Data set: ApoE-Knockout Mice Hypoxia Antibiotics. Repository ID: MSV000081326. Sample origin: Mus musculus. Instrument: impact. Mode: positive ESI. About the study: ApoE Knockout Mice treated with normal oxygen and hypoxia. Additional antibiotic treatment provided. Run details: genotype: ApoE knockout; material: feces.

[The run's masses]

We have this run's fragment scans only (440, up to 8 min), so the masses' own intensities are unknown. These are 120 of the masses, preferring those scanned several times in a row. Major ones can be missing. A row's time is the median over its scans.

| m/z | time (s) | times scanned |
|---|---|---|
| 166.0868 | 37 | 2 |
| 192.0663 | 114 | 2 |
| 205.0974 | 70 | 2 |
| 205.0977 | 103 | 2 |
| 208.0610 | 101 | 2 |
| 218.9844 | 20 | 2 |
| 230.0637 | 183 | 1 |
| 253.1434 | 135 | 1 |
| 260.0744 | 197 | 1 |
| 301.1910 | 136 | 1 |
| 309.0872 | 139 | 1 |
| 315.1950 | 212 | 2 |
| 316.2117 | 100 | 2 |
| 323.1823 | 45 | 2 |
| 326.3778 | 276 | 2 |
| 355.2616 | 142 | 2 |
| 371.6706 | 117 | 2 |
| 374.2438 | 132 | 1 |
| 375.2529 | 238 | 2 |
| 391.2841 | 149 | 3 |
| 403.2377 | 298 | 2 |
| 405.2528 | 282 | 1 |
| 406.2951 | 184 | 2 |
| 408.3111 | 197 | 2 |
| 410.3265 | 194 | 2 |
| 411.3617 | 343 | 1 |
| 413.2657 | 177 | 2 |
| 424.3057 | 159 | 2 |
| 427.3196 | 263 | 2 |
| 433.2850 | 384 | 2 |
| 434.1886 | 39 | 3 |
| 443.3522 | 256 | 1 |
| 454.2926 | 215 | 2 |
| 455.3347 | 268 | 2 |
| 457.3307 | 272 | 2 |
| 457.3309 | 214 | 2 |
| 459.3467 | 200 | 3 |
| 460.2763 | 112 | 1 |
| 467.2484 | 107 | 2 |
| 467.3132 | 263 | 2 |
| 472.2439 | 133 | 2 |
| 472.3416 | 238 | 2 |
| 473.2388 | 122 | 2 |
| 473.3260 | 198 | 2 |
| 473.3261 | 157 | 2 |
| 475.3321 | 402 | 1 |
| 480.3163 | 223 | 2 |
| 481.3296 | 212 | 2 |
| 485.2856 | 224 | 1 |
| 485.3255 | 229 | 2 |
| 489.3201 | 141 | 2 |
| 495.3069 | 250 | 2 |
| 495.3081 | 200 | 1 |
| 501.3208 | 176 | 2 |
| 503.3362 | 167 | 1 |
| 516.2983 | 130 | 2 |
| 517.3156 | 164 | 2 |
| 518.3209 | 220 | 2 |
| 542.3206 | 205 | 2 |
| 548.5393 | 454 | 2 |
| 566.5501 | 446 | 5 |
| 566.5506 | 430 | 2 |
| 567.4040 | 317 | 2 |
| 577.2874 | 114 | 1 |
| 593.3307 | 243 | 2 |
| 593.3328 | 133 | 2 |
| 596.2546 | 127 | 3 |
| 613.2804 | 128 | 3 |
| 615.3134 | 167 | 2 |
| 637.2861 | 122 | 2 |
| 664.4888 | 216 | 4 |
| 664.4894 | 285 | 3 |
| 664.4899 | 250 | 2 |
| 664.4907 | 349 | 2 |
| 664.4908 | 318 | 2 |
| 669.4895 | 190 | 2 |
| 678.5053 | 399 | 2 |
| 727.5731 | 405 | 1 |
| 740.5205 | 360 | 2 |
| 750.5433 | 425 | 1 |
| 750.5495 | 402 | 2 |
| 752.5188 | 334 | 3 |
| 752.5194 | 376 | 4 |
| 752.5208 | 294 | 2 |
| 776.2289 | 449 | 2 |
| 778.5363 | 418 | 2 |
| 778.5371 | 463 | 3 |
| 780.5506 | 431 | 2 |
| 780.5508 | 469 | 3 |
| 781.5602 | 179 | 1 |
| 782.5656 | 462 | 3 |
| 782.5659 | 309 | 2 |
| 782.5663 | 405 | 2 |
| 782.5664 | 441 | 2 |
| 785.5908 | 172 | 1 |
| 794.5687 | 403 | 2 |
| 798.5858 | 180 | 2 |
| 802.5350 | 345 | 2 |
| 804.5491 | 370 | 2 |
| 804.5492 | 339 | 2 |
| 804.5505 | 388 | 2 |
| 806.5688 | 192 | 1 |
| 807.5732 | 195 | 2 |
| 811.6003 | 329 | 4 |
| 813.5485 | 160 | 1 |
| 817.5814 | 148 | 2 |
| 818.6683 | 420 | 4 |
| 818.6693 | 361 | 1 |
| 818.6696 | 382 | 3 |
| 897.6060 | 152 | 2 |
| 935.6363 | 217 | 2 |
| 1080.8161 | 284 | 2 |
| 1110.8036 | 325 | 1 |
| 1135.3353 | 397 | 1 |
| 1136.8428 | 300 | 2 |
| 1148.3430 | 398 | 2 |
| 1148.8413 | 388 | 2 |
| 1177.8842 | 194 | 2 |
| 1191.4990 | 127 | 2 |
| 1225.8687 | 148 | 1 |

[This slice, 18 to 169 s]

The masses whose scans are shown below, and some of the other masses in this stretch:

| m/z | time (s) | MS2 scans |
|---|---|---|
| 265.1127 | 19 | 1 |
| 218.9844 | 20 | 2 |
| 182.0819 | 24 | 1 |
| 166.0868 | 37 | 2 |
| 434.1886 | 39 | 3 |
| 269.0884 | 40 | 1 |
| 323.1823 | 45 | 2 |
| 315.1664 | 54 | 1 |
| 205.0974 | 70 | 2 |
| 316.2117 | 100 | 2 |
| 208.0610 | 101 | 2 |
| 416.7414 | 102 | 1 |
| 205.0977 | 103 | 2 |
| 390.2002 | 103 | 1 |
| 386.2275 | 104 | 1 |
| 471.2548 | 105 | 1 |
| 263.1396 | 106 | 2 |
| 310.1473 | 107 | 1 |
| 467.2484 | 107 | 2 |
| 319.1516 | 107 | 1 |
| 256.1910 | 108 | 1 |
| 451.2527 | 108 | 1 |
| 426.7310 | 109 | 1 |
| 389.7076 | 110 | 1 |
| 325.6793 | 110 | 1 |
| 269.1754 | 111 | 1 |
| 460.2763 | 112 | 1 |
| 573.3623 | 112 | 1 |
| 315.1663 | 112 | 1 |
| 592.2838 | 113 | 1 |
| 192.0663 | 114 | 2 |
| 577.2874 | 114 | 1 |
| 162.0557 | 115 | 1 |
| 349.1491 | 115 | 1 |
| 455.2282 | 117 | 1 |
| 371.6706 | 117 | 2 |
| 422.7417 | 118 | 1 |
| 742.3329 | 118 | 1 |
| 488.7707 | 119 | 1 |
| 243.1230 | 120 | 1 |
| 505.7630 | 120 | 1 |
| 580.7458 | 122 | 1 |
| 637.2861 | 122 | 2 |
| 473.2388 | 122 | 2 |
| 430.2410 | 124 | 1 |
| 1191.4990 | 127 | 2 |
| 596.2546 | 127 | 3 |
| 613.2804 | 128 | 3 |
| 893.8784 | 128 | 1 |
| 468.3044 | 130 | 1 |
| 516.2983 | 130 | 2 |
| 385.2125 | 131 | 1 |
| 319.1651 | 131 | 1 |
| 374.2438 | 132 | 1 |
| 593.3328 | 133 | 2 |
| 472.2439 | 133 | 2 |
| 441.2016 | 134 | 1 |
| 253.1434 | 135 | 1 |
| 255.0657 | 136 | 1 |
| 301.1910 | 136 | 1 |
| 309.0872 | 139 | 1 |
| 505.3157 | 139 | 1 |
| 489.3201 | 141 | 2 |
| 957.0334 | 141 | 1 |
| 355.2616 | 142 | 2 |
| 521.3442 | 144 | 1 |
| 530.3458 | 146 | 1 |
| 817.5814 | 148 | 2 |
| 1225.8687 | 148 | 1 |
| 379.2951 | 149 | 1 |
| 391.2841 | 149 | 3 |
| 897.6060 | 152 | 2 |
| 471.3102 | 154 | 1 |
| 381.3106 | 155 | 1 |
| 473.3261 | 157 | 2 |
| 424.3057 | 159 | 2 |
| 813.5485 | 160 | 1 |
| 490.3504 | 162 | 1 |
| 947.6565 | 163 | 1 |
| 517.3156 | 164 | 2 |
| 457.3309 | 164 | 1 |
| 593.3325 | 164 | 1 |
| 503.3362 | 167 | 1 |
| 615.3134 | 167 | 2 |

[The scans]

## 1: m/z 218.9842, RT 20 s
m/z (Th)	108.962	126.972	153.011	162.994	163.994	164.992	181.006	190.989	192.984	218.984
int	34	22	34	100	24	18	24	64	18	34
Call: Ion formula probably C11H4ClO3+.

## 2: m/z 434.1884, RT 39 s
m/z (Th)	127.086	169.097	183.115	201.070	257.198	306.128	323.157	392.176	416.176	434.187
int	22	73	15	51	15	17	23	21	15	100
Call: Ion C17H32N5O4S2+, likely [M+H]+ of C17H31N5O4S2; structure open. A better scan would help confirm this. Estimated probability 0.80.
Peak formulas, by exact mass:
- 434.187 = C17H32N5O4S2+ (precursor)
- 416.176 = C17H30N5O3S2+ (loss of H2O)
- 392.176 = C15H30N5O3S2+ (loss of C2H2O)
- 257.198 = C12H25N4O2+ (loss of C5H7NO2S2)
- 183.115 = C9H15N2O2+
- 169.097 = C8H13N2O2+
- 127.086 = C6H11N2O+

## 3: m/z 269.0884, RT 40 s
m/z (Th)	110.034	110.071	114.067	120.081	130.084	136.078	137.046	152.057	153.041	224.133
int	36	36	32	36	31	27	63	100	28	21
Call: Ion C10H13N4O5+, likely [M+H]+ of C10H12N4O5; structure open. A better scan would help confirm this. Estimated probability 0.70.
Peak formulas, by exact mass:
- 153.041 = C5H5N4O2+ (loss of C5H8O3)
- 137.046 = C5H5N4O+ (loss of C5H8O4)
- 120.081 = C8H10N+ (loss of C2H3N3O5)
- 114.067 = C4H8N3O+ (loss of C6H5NO4)
- 110.071 = C5H8N3+ (loss of C5H5NO5)
- 110.034 = C4H4N3O+ (loss of C6H9NO4)
Ranked candidates for C10H12N4O5 [M+H]+:
- Allopurinol riboside, OCC1OC(n2ncc3c(O)ncnc32)C(O)C1O: 0.25
- Inosine, O=c1nc[nH]c2c1ncn2C1OC(CO)C(O)C1O: 0.20
- none of these: 0.55

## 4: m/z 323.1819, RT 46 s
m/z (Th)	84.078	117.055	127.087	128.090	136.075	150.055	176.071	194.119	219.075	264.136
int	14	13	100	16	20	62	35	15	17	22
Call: Fragments with one fitting formula: 117.055 C5H9O3+. Formula: undetermined. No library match.

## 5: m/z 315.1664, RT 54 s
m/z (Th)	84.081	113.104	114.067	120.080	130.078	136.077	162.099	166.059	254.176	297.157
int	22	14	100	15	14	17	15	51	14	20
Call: Mass differences fit H2O to 297.157. Fragments with one fitting formula: 84.081 C5H10N+. Formula: undetermined. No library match.

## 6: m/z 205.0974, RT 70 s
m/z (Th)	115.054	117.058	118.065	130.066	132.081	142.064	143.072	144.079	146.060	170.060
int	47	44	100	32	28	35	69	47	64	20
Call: C11H12N2O2, [M+H]+: Tryptophan or an isomer (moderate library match). c1ccc2c(CC(N)C(=O)O)c[nH]c2c1. (Organoheterocyclic compounds > Indoles and derivatives).
Peak formulas, by exact mass:
- 170.060 = C11H8NO+ (loss of H2O + NH3)
- 146.060 = C9H8NO+ (loss of C2H5NO)
- 142.064 = C10H8N+ (loss of CH5NO2)
- 132.081 = C9H10N+ (loss of C2H3NO2)
- 130.066 = C9H8N+ (loss of C2H5NO2)
- 118.065 = C8H8N+ (loss of C3H5NO2)
- 115.054 = C9H7+ (loss of C2H6N2O2)

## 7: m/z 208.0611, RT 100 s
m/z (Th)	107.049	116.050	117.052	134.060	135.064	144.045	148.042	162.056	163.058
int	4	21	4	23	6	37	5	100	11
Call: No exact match. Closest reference: 2-oxo-1,2,3,4-tetrahydroquinoline-4-carboxylic acid, O=C1CC(C(=O)O)c2ccccc2N1 ([M+H]+ 192.0655), shifted by +15.9949 (+O). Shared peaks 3, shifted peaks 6. That gives C10H9NO4 ([M+H]+). The formula is firmer than the structure.
Peak formulas, by exact mass:
- 162.056 = C9H8NO2+ (loss of CH2O2)
- 144.045 = C9H6NO+ (loss of CH2O2 + H2O)
- 134.060 = C8H8NO+ (loss of C2H2O3)
- 107.049 = C7H7O+ (loss of C3H3NO3)

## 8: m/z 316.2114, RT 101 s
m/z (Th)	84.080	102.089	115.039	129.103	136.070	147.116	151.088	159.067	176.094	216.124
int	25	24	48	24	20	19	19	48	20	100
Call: Ion formula probably C16H30NO5+. A better scan would help confirm this.

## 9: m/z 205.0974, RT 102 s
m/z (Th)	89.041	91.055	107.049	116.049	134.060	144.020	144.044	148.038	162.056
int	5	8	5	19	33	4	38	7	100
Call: Ion C11H13N2O2+, likely [M+H]+ of C11H12N2O2; structure open. Estimated probability 0.83.
Peak formulas, by exact mass:
- 162.056 = C9H8NO2+ (loss of C2H5N)
- 144.044 = C9H6NO+ (loss of C2H7NO)
- 134.060 = C8H8NO+ (loss of C3H5NO)
- 116.049 = C8H6N+ (loss of C3H7NO2)
- 107.049 = C7H7O+ (loss of C4H6N2O)
- 91.055 = C7H7+ (loss of C4H6N2O2)

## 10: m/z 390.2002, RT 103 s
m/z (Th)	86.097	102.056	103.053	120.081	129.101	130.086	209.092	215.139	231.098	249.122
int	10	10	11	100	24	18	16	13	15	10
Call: Fragments with one fitting formula: 120.081 C8H10N+, 102.056 C4H8NO2+, 86.097 C5H12N+. Formula: undetermined. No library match.

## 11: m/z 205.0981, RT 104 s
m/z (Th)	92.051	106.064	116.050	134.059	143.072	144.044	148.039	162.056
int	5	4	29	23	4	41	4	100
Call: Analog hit: 1-Isopropyl-5-methyl-1H-indole-2,3-dione | Cc1ccc2c(c1)C(=O)C(=O)N2C(C)C | [M+H]+ | delta +0.9952 | +N -CH. (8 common, 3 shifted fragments) Ion C11H13N2O2+, neutral C11H12N2O2. The link is tentative.
Peak formulas, by exact mass:
- 162.056 = C9H8NO2+ (loss of C2H5N)
- 144.044 = C9H6NO+ (loss of C2H7NO)
- 134.059 = C8H8NO+ (loss of C3H5NO)
- 116.050 = C8H6N+ (loss of C3H7NO2)
- 106.064 = C7H8N+ (loss of C4H5NO2)

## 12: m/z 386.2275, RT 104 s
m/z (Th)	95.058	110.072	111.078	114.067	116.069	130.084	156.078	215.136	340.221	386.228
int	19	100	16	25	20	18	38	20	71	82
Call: Mass differences fit CH2O2 to 340.221. Formula: undetermined. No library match.

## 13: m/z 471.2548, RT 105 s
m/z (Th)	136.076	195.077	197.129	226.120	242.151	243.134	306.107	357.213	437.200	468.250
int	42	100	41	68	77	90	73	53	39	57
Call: Ion C20H35N6O7+, likely [M+H]+ of C20H34N6O7; structure open. Estimated probability 0.83.
Peak formulas, by exact mass:
- 357.213 = C16H29N4O5+ (loss of C4H6N2O2)
- 306.107 = C9H16N5O7+ (loss of C11H19N)
- 242.151 = C11H20N3O3+
- 226.120 = C10H16N3O3+
- 197.129 = C10H17N2O2+
- 195.077 = C9H11N2O3+
- 136.076 = C8H10NO+
Ranked candidates for C20H34N6O7 [M+H]+:
- CC(C)CC(NC(=O)C(CCC(N)=O)NC(=O)C1CCCN1C(=O)C(N)CC(N)=O)C(=O)O (in silico): 0.12
- CCC(C)C(NC(=O)C(CCC(N)=O)NC(=O)C1CCCN1C(=O)C(N)CC(N)=O)C(=O)O (in silico): 0.07
- none of these: 0.81

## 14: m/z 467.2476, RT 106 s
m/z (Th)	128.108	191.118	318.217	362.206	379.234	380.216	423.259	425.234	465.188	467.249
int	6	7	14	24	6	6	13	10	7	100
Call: Mass differences fit CO2 to 423.259. Fragments with one fitting formula: 128.108 C7H14NO+. Formula: undetermined. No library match.

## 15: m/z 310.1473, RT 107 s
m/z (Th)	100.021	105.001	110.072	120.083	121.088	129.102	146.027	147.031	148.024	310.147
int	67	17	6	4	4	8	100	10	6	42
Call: Ion formula probably C16H24NO3S+. A better scan would help confirm this. Estimated probability 0.81.
Peak formulas, by exact mass:
- 310.147 = C16H24NO3S+ (precursor)
- 146.027 = C5H8NO2S+ (loss of C11H16O)
- 105.001 = C3H5O2S+
- 100.021 = C4H6NS+
Ranked candidates for C16H23NO3S [M+H]+:
- CCC(C)(C)c1ccc(OCC2NC(C(=O)O)CS2)cc1: 0.11
- none of these: 0.89

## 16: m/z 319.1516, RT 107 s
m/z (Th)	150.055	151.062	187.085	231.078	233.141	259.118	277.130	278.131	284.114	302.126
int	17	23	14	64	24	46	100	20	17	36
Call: Ion formula probably C14H19N6O3+. A better scan would help confirm this. Estimated probability 0.72.
Peak formulas, by exact mass:
- 302.126 = C14H16N5O3+ (loss of NH3)
- 284.114 = C14H14N5O2+ (loss of H2O + NH3)
- 277.130 = C13H17N4O3+ (loss of CH2N2)
- 259.118 = C13H15N4O2+ (loss of CH4N2O)
- 233.141 = C12H17N4O+ (loss of C2H2N2O2)
- 231.078 = C12H11N2O3+ (loss of C2H8N4)
- 151.062 = C6H7N4O+ (loss of C8H12N2O2)
- 150.055 = C8H8NO2+ (loss of C6H11N5O)

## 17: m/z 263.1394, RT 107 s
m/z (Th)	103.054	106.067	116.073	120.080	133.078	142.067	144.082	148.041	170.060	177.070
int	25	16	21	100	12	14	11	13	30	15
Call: Ion C14H19N2O3+, likely [M+H]+ of C14H18N2O3; structure open. Estimated probability 0.80. Likely class: Carboxylic acids and derivatives.
Peak formulas, by exact mass:
- 170.060 = C11H8NO+
- 148.041 = C8H6NO2+ (loss of C6H13NO)
- 144.082 = C10H10N+ (loss of C4H9NO3)
- 133.078 = C8H9N2+ (loss of C6H10O3)
- 120.080 = C8H10N+ (loss of C6H9NO3)
- 103.054 = C8H7+ (loss of C6H12N2O3)

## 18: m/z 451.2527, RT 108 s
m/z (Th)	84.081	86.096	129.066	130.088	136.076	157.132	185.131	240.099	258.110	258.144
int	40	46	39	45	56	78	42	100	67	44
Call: Fragments with one fitting formula: 86.096 C5H12N+, 84.081 C5H10N+. Formula: undetermined. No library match.

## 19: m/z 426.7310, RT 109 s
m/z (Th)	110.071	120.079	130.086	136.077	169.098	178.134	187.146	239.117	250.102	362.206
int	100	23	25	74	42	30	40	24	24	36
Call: Fragments with one fitting formula: 136.077 C8H10NO+. Formula: undetermined. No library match.

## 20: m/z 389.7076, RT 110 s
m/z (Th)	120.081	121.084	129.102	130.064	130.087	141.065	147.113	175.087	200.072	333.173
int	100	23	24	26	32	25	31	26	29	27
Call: Formula: undetermined. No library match.

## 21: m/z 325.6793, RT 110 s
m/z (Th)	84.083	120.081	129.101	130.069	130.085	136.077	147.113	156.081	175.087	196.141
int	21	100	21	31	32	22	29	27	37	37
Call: Fragments with one fitting formula: 120.081 C8H10N+. Formula: undetermined. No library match.

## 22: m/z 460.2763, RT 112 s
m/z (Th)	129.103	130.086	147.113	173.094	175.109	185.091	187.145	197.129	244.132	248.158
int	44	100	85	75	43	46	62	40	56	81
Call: Formula: undetermined. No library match.

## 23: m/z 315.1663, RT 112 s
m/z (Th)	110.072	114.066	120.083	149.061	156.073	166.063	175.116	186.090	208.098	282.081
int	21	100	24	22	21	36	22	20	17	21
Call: Formula: undetermined. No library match.

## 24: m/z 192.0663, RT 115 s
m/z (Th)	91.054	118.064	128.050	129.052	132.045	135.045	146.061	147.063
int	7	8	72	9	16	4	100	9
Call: Level 3: C10H9NO3 | [M+H]+ | (2-oxo-2,3-dihydro-1H-indol-3-yl)acetic acid or isomer | C(=O)(O)CC1C(O)=Nc2ccccc21 Could also be 2-oxo-1,2,3,4-tetrahydroquinoline-4-carboxylic acid (O=C1CC(C(=O)O)c2ccccc2N1).
Peak formulas, by exact mass:
- 146.061 = C9H8NO+ (loss of CH2O2)
- 132.045 = C8H6NO+ (loss of C2H4O2)
- 128.050 = C9H6N+ (loss of CH2O2 + H2O)
- 118.064 = C8H8N+ (loss of C2H2O3)
- 91.054 = C7H7+ (loss of C3H3NO3)

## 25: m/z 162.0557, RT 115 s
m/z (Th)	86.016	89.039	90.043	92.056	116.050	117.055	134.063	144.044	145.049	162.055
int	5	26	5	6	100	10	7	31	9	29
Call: Ion C9H8NO2+, likely [M+H]+ of C9H7NO2; structure open. Estimated probability 0.97. Likely class: Quinolines and derivatives.
Peak formulas, by exact mass:
- 162.055 = C9H8NO2+ (precursor)
- 144.044 = C9H6NO+ (loss of H2O)
- 116.050 = C8H6N+ (loss of CH2O2)
- 89.039 = C7H5+ (loss of C2H3NO2)

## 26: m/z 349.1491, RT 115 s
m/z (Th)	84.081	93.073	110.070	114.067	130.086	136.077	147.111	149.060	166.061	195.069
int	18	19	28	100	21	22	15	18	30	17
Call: Fragments with one fitting formula: 84.081 C5H10N+. Formula: undetermined. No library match.

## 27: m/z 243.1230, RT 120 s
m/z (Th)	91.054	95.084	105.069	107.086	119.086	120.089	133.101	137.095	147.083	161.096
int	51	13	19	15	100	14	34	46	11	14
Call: Ion C12H19O5+, likely [M+H]+ of C12H18O5; structure open. Estimated probability 0.94.
Peak formulas, by exact mass:
- 161.096 = C11H13O+
- 137.095 = C9H13O+ (loss of C3H6O4)
- 133.101 = C10H13+ (loss of C2H6O5)
- 119.086 = C9H11+ (loss of C3H8O5)
- 107.086 = C8H11+ (loss of C4H8O5)
- 105.069 = C8H9+ (loss of C4H10O5)
- 95.084 = C7H11+ (loss of C5H8O5)
- 91.054 = C7H7+ (loss of C5H12O5)

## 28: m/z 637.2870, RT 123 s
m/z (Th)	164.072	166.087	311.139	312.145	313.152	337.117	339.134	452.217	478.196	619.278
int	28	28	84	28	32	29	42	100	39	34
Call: Ion C33H41N4O9+, likely [M+H]+ of C33H40N4O9; structure open. Estimated probability 0.92.
Peak formulas, by exact mass:
- 619.278 = C33H39N4O8+ (loss of H2O)
- 478.196 = C26H28N3O6+ (loss of C7H13NO3)
- 452.217 = C25H30N3O5+ (loss of C8H11NO4)
- 339.134 = C19H19N2O4+
- 311.139 = C18H19N2O3+
- 166.087 = C9H12NO2+
- 164.072 = C9H10NO2+
Ranked candidates for C33H40N4O9 [M+H]+:
- CC1=C(CCC(=O)O)C(=Cc2[nH]c(CC3NC(=O)C(C(O)CO)=C3C)c(C)c2CCC(=O)O)N=C1C=C1NC(=O)C(C)=C1CCO (in silico): 0.06
- Cc1c(C=O)[nH]c(Cc2[nH]c3c(c2C)C(=O)C(C(=O)O)C3c2[nH]c(CC3NC(=O)C(CO)C3C)c(C)c2CCC(=O)O)c1CCO (in silico): 0.04
- none of these: 0.90

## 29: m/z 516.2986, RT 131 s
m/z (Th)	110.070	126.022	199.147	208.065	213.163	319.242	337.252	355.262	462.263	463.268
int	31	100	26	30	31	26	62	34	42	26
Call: Ion C26H46NO7S+, likely [M+H]+ of C26H45NO7S; structure open. Estimated probability 0.93. Likely class: Steroids and steroid derivatives.
Peak formulas, by exact mass:
- 355.262 = C24H35O2+
- 337.252 = C24H33O+
- 319.242 = C24H31+
- 213.163 = C16H21+
- 208.065 = C7H14NO4S+
- 199.147 = C15H19+
- 126.022 = C2H8NO3S+

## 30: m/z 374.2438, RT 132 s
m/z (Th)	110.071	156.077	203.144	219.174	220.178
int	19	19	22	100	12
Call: Ion C21H32N3O3+, likely [M+H]+ of C21H31N3O3; structure open. Estimated probability 0.96. Likely class: Carboxylic acids and derivatives.
Peak formulas, by exact mass:
- 219.174 = C15H23O+ (loss of C6H9N3O2)
- 203.144 = C14H19O+ (loss of C7H13N3O2)
- 156.077 = C6H10N3O2+
- 110.071 = C5H8N3+
Ranked candidates for C21H31N3O3 [M+H]+:
- CC(C)(C)c1cc(CNC(Cc2cnc[nH]2)C(=O)O)cc(C(C)(C)C)c1O (in silico): 0.20
- none of these: 0.80

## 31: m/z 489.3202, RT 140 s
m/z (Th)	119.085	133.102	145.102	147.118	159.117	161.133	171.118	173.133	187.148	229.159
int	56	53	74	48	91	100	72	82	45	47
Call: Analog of Bridgesigenin A (CC1(CO)CC2C3=CCC4C5(C)CCC(O)C(C)(C)C5CCC4(C)C3(C)C3CC2(CC1O)C(=O)O3); mass difference +1.9793, +O -CH2. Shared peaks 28, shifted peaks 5. So [M+H]+ of C29H44O6. Treat the relationship as a lead only.
Peak formulas, by exact mass:
- 229.159 = C16H21O+
- 187.148 = C14H19+
- 173.133 = C13H17+
- 171.118 = C13H15+
- 161.133 = C12H17+
- 159.117 = C12H15+
- 147.118 = C11H15+
- 145.102 = C11H13+
- 133.102 = C10H13+
- 119.085 = C9H11+

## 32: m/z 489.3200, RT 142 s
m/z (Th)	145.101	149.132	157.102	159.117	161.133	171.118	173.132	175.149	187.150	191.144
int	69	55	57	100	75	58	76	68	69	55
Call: Ion C29H45O6+, likely [M+H]+ of C29H44O6; structure open. Estimated probability 0.78.
Peak formulas, by exact mass:
- 191.144 = C13H19O+
- 187.150 = C14H19+
- 175.149 = C13H19+
- 173.132 = C13H17+
- 171.118 = C13H15+
- 161.133 = C12H17+
- 159.117 = C12H15+
- 157.102 = C12H13+
- 149.132 = C11H17+
- 145.101 = C11H13+
Ranked candidates for C29H44O6 [M+H]+:
- CC1(C)CCC2(C(=O)O)CCC3=C(CCC4C3(C)CCC3C4(C)CC(O)C(O)C3(C)C(=O)O)C2C1: 0.27
- none of these: 0.73

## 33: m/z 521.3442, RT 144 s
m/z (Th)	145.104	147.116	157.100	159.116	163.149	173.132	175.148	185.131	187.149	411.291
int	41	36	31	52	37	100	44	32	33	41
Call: Ion formula probably C30H49O7+. Estimated probability 0.55.
Peak formulas, by exact mass:
- 411.291 = C27H39O3+
- 187.149 = C14H19+
- 185.131 = C14H17+
- 175.148 = C13H19+
- 173.132 = C13H17+
- 163.149 = C12H19+
- 159.116 = C12H15+
- 157.100 = C12H13+
- 147.116 = C11H15+
Ranked candidates for C30H48O7 [M+H]+:
- Platicodigenin, CC1(C)CCC2(C(=O)O)C(O)CC3(C)C(=CCC4C5(C)CC(O)C(O)C(CO)(CO)C5CCC43C)C2C1: 0.23
- none of these: 0.77

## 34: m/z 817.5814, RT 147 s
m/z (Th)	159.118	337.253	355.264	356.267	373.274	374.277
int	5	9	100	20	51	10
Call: Composition C48H81O10+; not identified further. Estimated probability 1.00. Likely class: Steroids and steroid derivatives.
Peak formulas, by exact mass:
- 373.274 = C24H37O3+
- 355.264 = C24H35O2+
- 337.253 = C24H33O+
- 159.118 = C12H15+

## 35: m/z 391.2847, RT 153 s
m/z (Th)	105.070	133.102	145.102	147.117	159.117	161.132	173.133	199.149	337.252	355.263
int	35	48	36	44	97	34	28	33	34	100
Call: Composition C24H39O4+; not identified further. Estimated probability 1.00. Likely class: Steroids and steroid derivatives.
Peak formulas, by exact mass:
- 355.263 = C24H35O2+ (loss of 2 H2O)
- 337.252 = C24H33O+ (loss of 3 H2O)
- 199.149 = C15H19+ (loss of C9H20O4)
- 173.133 = C13H17+
- 161.132 = C12H17+
- 159.117 = C12H15+
- 147.117 = C11H15+
- 145.102 = C11H13+
- 133.102 = C10H13+
- 105.070 = C8H9+

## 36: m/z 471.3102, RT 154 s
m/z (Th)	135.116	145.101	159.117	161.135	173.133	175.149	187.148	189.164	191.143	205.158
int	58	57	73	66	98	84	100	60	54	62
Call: Composition C29H43O5+; not identified further. Estimated probability 1.00.
Peak formulas, by exact mass:
- 205.158 = C14H21O+
- 191.143 = C13H19O+
- 189.164 = C14H21+
- 187.148 = C14H19+
- 175.149 = C13H19+
- 173.133 = C13H17+
- 159.117 = C12H15+
- 145.101 = C11H13+
- 135.116 = C10H15+

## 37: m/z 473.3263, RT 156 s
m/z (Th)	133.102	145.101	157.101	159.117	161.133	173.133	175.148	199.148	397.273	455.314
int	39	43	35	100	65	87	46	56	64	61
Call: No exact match. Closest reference: Dumortierigenin, CC1(C)CC(O)C23CC(OC2=O)C2(C)C(=CCC4C5(C)CCC(O)C(C)(C)C5CCC42C)C3C1 ([M+H]+ 471.3469), shifted by +1.9793 (+O -CH2). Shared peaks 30, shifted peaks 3. Likely C29H44O5, observed as [M+H]+. The formula is firmer than the structure.
Peak formulas, by exact mass:
- 199.148 = C15H19+
- 175.148 = C13H19+
- 173.133 = C13H17+
- 161.133 = C12H17+
- 159.117 = C12H15+
- 157.101 = C12H13+
- 145.101 = C11H13+
- 133.102 = C10H13+

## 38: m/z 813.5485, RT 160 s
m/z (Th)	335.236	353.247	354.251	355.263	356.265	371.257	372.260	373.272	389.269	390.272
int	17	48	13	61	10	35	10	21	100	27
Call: Ion formula probably C48H77O10+. Estimated probability 0.77. Likely class: Steroids and steroid derivatives.
Peak formulas, by exact mass:
- 389.269 = C24H37O4+
- 373.272 = C24H37O3+
- 371.257 = C24H35O3+
- 355.263 = C24H35O2+
- 353.247 = C24H33O2+
- 335.236 = C24H31O+

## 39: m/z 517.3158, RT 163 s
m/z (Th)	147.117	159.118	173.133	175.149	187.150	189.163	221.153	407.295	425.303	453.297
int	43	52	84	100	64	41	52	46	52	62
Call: Ion C30H45O7+, likely [M+H]+ of C30H44O7; structure open. Estimated probability 0.96.
Peak formulas, by exact mass:
- 453.297 = C29H41O4+ (loss of CH2O2 + H2O)
- 425.303 = C28H41O3+ (loss of C2H4O4)
- 407.295 = C28H39O2+ (loss of C2H6O5)
- 221.153 = C14H21O2+
- 189.163 = C14H21+
- 187.150 = C14H19+
- 175.149 = C13H19+
- 173.133 = C13H17+
- 159.118 = C12H15+
- 147.117 = C11H15+

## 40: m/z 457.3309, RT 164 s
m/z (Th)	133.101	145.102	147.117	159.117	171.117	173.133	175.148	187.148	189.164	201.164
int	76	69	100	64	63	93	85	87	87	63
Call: Level 3: related to the [M+H]+ ion of Betulonic acid, C=C(C)C1CCC2(C(=O)O)CCC3(C)C(CCC4C5(C)CCC(=O)C(C)(C)C5CCC43C)C12, with +O -CH2 (+1.9793 Da). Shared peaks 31, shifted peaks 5. Ion C29H45O4+, neutral C29H44O4. The scaffold is a hypothesis.
Peak formulas, by exact mass:
- 201.164 = C15H21+
- 189.164 = C14H21+
- 187.148 = C14H19+
- 175.148 = C13H19+
- 173.133 = C13H17+
- 171.117 = C13H15+
- 159.117 = C12H15+
- 147.117 = C11H15+
- 145.102 = C11H13+
- 133.101 = C10H13+

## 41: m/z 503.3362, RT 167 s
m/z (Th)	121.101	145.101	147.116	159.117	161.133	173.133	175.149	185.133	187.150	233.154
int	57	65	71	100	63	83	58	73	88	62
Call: Ion C30H47O6+, likely [M+H]+ of C30H46O6; structure open. Estimated probability 0.73.
Peak formulas, by exact mass:
- 233.154 = C15H21O2+
- 187.150 = C14H19+
- 185.133 = C14H17+
- 175.149 = C13H19+
- 173.133 = C13H17+
- 161.133 = C12H17+
- 159.117 = C12H15+
- 147.116 = C11H15+
- 145.101 = C11H13+
- 121.101 = C9H13+

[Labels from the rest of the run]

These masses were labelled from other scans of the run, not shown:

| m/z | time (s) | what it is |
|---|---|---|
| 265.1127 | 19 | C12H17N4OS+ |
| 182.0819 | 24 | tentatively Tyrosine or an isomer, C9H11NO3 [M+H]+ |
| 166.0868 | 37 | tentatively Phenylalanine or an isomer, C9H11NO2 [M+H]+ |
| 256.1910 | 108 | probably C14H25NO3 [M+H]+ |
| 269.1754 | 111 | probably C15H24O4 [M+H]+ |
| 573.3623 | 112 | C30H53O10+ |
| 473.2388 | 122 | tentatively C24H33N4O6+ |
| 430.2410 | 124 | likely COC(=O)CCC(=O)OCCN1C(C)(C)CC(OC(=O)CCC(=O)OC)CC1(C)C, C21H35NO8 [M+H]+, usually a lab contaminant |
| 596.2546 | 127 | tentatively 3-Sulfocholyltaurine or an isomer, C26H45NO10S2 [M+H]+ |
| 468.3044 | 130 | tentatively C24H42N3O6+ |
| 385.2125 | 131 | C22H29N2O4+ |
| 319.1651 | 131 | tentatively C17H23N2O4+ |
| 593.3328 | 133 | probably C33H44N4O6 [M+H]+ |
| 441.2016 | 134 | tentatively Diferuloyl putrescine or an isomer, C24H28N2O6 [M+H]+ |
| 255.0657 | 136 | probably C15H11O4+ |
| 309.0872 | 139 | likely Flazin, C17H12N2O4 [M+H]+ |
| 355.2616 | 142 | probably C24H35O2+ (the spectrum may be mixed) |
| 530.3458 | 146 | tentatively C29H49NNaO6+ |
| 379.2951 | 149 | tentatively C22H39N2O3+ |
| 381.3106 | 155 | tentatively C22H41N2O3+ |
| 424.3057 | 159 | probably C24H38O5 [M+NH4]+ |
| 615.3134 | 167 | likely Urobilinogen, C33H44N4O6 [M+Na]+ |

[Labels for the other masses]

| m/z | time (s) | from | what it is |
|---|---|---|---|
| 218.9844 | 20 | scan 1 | tentatively C11H4ClO3+ |
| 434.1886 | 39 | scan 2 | probably C17H31N5O4S2 [M+H]+ |
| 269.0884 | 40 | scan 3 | probably C10H12N4O5 [M+H]+ |
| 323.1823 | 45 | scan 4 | not assigned |
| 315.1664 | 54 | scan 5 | not assigned |
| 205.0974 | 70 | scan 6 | tentatively Tryptophan or an isomer, C11H12N2O2 [M+H]+ |
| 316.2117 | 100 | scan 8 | tentatively C16H30NO5+ |
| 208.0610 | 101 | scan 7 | probably C10H9NO4 [M+H]+ |
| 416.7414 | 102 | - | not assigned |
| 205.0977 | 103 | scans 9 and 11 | probably C11H12N2O2 [M+H]+ |
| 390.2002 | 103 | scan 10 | not assigned |
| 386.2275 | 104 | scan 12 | not assigned |
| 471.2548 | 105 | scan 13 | probably C20H34N6O7 [M+H]+ |
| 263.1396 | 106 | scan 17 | probably C14H18N2O3 [M+H]+ |
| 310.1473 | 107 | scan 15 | tentatively C16H24NO3S+ |
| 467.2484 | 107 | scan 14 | not assigned |
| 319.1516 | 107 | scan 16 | tentatively C14H19N6O3+ |
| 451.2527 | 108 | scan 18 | not assigned |
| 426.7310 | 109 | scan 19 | not assigned |
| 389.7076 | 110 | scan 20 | not assigned |
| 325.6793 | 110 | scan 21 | not assigned |
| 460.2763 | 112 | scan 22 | not assigned |
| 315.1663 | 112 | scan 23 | not assigned |
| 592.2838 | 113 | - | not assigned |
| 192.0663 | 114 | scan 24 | tentatively (2-oxo-2,3-dihydro-1H-indol-3-yl)acetic acid or an isomer, C10H9NO3 [M+H]+ |
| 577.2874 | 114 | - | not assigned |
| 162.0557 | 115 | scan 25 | probably C9H7NO2 [M+H]+ |
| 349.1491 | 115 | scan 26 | not assigned |
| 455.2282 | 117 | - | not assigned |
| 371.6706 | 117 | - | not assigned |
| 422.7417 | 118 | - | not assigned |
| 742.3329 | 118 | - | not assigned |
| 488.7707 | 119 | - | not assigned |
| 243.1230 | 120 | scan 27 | probably C12H18O5 [M+H]+ |
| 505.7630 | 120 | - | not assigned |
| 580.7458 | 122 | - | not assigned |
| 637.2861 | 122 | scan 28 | probably C33H40N4O9 [M+H]+ |
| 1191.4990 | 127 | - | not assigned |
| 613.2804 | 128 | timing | probably [M+NH4]+ of the molecule that gives 596.2546 (tentatively 3-Sulfocholyltaurine or an isomer) |
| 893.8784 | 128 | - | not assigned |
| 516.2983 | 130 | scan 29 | probably C26H45NO7S [M+H]+ |
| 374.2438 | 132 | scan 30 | probably C21H31N3O3 [M+H]+ |
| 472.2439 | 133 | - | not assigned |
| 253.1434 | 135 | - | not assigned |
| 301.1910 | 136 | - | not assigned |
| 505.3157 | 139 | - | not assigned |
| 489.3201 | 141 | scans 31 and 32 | probably C29H44O6 [M+H]+ |
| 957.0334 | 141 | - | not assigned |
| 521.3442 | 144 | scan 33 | tentatively C30H49O7+ |
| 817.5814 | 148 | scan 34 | C48H81O10+ |
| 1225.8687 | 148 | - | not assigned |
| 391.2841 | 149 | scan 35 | C24H39O4+ |
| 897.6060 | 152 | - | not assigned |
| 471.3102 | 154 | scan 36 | C29H43O5+ |
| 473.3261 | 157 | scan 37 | probably C29H44O5 [M+H]+ |
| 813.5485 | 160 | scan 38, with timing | probably [2M+H]+ of the molecule that gives 424.3057 (C24H38O5) |
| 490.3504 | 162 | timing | probably [M+NH4]+ of the molecule that gives 473.3261 (C29H44O5) |
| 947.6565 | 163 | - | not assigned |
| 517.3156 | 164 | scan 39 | probably C30H44O7 [M+H]+ |
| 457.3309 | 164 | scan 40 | probably C29H44O4 [M+H]+ |
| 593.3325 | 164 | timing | probably [M+H]+ of the molecule that gives 615.3134 (likely Urobilinogen) |
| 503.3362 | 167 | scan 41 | probably C30H46O6 [M+H]+ |

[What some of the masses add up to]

- At 127 s, 2 masses probably come from one molecule, tentatively 3-Sulfocholyltaurine or an isomer (C26H45NO10S2): 596.2546 [M+H]+ and 613.2804 [M+NH4]+.
- At 157 s, 2 masses probably come from one molecule, C29H44O5: 473.3261 [M+H]+ and 490.3504 [M+NH4]+.
- At 159 s, 2 masses probably come from one molecule, C24H38O5: 424.3057 [M+NH4]+ and 813.5485 [2M+H]+.
- At 167 s, 2 masses probably come from one molecule, likely Urobilinogen (C33H44N4O6): 615.3134 [M+Na]+ and 593.3325 [M+H]+.